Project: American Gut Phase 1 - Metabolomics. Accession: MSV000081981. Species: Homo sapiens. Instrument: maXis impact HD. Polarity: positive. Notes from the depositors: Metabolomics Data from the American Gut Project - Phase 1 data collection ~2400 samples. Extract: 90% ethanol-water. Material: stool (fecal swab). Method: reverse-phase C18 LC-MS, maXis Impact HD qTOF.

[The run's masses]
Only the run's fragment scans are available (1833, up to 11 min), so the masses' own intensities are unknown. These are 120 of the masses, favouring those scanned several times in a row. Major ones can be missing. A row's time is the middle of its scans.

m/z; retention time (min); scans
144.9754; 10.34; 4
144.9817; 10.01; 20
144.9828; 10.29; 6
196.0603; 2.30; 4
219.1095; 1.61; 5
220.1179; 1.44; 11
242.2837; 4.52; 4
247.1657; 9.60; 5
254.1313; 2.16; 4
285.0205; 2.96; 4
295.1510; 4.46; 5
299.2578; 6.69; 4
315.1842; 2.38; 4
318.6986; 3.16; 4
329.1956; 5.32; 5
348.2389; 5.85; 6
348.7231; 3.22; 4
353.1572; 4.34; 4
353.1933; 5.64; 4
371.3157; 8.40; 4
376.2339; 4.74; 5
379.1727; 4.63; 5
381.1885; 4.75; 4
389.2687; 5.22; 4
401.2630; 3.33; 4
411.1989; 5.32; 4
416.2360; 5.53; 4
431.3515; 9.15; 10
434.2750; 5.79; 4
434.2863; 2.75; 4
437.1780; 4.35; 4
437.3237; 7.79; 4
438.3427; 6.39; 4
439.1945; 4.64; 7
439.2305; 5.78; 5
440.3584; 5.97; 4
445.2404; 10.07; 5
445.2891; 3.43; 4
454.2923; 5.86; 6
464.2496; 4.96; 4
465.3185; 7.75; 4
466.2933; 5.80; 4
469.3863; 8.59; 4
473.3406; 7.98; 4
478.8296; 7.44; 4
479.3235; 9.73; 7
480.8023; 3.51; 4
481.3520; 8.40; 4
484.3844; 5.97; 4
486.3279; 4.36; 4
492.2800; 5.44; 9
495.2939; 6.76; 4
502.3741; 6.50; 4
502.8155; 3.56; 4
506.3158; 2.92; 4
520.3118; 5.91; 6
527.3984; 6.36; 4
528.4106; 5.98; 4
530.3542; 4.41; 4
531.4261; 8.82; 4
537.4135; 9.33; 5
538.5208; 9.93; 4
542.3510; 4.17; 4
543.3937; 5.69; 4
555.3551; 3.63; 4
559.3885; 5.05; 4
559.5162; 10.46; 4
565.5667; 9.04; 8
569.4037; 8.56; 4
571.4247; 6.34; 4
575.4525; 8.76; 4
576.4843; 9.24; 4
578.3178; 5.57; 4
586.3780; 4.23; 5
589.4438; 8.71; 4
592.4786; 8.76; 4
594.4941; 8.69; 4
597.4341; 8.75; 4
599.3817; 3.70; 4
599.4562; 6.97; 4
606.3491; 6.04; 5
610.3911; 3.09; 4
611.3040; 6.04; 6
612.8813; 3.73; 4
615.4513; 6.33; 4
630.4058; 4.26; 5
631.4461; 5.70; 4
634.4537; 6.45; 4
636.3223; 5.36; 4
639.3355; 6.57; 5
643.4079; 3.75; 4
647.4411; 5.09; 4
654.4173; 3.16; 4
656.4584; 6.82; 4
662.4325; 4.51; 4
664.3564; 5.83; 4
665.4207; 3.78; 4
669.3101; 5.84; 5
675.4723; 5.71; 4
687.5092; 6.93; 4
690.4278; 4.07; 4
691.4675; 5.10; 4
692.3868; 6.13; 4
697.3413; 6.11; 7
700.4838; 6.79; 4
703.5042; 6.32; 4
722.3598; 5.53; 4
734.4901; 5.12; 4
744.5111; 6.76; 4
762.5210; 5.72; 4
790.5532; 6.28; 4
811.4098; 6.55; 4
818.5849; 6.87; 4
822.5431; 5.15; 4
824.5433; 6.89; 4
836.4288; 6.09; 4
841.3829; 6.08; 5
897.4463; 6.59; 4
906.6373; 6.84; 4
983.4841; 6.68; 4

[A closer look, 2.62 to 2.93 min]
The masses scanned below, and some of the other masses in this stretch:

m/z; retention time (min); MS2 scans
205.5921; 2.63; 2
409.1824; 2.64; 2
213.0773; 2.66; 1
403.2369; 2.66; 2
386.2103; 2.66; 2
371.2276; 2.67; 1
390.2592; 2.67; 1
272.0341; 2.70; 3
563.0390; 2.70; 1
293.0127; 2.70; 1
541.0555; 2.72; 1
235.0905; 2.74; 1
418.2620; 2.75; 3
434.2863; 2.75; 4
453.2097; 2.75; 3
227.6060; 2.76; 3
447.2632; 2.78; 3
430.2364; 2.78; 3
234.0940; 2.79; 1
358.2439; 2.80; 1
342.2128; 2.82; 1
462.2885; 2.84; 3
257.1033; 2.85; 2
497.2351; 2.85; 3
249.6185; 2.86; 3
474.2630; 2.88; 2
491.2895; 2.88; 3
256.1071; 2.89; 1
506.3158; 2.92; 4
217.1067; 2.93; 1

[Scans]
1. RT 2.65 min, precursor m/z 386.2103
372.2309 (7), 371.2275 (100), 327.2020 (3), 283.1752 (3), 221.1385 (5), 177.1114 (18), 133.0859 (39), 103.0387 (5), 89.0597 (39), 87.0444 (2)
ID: Reads as magnesium adduct ion (MgC13H34N2O9+). A better scan would help confirm this. (p = 0.73)

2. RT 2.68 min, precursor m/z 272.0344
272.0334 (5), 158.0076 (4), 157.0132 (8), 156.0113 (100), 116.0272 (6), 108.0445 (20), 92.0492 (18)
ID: [M+H]+ of C9H10N4O2S2, probably sulfamethizole, Cc1nnc(NS(=O)(=O)c2ccc(N)cc2)s1. What was isolated is the M+1 isotope of that ion. (p = 0.73)

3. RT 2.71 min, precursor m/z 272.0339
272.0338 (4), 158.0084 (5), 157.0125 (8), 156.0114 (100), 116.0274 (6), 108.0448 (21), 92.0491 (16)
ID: Tentatively sulfamethizole, Cc1nnc(NS(=O)(=O)c2ccc(N)cc2)s1 (C9H10N4O2S2, [M+H]+). What was isolated is the M+1 isotope of that ion. (p = 0.60)

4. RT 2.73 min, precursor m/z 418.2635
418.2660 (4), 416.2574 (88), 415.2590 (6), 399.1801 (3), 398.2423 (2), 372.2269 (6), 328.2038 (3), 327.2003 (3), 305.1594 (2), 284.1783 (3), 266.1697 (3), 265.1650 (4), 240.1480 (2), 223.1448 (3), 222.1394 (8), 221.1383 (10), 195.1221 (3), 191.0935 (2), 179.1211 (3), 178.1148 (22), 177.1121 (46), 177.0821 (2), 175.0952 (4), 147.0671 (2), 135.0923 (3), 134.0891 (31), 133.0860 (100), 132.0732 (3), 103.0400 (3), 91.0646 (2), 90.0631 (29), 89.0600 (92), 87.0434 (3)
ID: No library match. No confident formula. Low-mass fragments fit 89.0600 C4H9O2+.

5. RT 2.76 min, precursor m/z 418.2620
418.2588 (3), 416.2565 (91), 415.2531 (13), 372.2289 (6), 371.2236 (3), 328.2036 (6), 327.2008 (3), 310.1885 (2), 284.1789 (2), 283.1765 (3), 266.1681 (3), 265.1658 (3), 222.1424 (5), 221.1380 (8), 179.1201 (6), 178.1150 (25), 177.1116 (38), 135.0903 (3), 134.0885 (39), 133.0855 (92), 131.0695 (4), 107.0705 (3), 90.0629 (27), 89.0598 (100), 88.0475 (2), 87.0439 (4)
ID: Tentative composition C21H40NO5S+. The call may need more than this one scan. (p = 0.53).
Peak assignments: 87.0439 = C4H7O2+ | 131.0695 = C6H11O3+

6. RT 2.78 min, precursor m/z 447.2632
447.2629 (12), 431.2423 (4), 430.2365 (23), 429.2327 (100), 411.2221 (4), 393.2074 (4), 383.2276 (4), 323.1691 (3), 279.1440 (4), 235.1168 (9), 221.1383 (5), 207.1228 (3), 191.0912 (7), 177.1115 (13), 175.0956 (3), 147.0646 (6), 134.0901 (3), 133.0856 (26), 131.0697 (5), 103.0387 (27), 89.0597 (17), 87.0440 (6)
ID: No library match. No confident formula. Low-mass fragments fit 103.0387 C4H7O3+, 89.0597 C4H9O2+, 87.0440 C4H7O2+.

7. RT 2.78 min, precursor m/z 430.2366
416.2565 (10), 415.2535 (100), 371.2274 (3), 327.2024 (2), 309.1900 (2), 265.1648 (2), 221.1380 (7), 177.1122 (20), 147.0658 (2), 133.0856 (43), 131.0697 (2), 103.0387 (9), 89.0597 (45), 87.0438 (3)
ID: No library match. No confident formula. Low-mass fragments fit 103.0387 C4H7O3+, 89.0597 C4H9O2+.

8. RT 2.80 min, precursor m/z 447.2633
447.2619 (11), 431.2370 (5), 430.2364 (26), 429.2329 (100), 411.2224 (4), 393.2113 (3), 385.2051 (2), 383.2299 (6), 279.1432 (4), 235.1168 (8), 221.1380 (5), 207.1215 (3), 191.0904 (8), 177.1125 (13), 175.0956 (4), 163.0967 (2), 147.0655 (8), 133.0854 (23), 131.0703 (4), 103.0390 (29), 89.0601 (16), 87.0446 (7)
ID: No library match. No confident formula. Low-mass fragments fit 103.0390 C4H7O3+, 89.0601 C4H9O2+, 87.0446 C4H7O2+.

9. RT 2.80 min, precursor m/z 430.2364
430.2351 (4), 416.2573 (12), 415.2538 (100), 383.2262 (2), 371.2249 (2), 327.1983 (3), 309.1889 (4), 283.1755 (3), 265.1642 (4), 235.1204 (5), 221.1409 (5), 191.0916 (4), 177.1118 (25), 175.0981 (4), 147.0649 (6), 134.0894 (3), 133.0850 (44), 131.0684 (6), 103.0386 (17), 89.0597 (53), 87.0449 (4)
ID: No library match. No confident formula. Low-mass fragments fit 103.0386 C4H7O3+, 89.0597 C4H9O2+.

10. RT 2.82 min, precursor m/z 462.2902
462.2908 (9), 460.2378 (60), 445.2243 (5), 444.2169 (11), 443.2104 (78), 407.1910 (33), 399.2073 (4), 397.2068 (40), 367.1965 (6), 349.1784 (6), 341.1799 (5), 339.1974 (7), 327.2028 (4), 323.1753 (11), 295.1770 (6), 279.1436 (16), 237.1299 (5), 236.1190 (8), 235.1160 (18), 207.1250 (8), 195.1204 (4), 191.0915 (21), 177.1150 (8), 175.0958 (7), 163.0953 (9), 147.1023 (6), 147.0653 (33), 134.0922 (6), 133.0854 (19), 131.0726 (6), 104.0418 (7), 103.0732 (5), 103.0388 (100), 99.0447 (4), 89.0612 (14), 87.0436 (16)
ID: Ion C19H44NO11+, likely [M+NH4]+ of C19H40O11; structure open. Much of the strong signal is not assigned to this ion.

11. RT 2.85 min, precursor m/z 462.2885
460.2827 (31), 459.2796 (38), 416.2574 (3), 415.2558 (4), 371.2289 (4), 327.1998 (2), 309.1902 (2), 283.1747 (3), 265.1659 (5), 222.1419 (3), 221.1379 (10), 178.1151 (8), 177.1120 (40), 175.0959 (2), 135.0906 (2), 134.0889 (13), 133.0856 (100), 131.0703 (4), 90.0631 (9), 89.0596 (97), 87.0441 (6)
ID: Ion C19H44NO11+, likely [M+NH4]+ of C19H40O11; structure open. A better scan would help confirm this. (p = 0.83).
Peak assignments: 87.0441 = C4H7O2+ | 89.0596 = C4H9O2+ | 221.1379 = C10H21O5+
Ranked candidates for C19H40O11 [M+NH4]+: OCCOCCOCCOCCOCCOCCOCCOCCOCCOCO, p=23% | COC(O)COCCOCCOCCOCCOCCOCCOCCOCCO, p=3% | not listed, p=74%

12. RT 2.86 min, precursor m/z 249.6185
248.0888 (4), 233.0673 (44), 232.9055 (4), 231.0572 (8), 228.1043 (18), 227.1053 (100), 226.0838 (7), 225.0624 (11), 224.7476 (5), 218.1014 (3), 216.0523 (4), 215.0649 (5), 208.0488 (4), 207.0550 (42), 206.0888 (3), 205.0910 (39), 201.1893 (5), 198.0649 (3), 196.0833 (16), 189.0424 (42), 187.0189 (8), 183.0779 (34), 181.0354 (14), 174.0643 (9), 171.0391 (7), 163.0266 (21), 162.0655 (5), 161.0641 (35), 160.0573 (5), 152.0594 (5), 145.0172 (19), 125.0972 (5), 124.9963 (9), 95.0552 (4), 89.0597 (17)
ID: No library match. No confident formula.

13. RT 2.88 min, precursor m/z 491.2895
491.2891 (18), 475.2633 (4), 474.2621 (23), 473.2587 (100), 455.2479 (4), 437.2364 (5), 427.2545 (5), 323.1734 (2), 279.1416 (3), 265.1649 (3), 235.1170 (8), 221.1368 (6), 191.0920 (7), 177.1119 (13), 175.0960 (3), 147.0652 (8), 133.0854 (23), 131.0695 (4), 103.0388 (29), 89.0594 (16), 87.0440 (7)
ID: Tentative composition C28H44O5P+. The call may need more than this one scan.

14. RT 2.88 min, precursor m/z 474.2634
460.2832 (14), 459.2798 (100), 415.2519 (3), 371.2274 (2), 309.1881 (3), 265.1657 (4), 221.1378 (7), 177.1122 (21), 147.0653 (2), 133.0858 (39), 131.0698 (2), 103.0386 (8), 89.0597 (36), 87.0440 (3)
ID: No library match. No confident formula. Low-mass fragments fit 103.0386 C4H7O3+, 89.0597 C4H9O2+.

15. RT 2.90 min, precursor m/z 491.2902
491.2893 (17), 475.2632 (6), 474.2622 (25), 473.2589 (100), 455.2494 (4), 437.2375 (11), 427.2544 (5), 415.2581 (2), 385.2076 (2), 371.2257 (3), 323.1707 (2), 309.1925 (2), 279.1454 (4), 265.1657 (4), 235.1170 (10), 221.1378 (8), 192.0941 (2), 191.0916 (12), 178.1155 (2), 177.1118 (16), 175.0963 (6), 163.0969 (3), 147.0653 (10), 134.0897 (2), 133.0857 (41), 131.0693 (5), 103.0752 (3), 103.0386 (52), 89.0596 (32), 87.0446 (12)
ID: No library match. No confident formula. Low-mass fragments fit 103.0386 C4H7O3+, 89.0596 C4H9O2+, 87.0446 C4H7O2+.

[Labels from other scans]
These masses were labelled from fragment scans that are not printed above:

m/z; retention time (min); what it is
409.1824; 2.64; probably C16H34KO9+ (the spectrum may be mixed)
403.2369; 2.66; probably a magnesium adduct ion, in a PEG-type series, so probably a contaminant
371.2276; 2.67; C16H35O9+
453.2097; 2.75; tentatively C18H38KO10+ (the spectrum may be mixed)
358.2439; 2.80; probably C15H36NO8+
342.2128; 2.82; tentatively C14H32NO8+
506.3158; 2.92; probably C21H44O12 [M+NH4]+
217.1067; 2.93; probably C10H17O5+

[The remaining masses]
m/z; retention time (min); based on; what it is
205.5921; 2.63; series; probably an ethoxylated polymer, one of a series with steps of C2H4O
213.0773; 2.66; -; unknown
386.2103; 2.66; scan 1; probably a magnesium adduct ion, in a PEG-type series, so probably a contaminant
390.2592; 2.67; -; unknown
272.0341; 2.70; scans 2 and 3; perhaps an isotope peak of C9H11N4O2S2+
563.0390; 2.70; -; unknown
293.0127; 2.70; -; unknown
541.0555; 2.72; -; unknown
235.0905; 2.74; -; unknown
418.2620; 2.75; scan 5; tentatively C21H40NO5S+
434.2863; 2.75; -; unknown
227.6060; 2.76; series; probably an ethoxylated polymer, one of a series with steps of C2H4O
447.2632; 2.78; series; probably an ethoxylated polymer, one of a series with steps of C2H4O
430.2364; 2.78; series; probably an ethoxylated polymer, one of a series with steps of C2H4O
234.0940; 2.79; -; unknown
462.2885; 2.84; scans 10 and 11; probably C19H40O11 [M+NH4]+ (the spectrum may be mixed)
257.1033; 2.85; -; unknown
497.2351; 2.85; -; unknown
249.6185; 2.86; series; probably an ethoxylated polymer, one of a series with steps of C2H4O
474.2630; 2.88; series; probably an ethoxylated polymer, one of a series with steps of C2H4O
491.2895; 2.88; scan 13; tentatively C28H44O5P+, in a PEG-type series, so probably a contaminant
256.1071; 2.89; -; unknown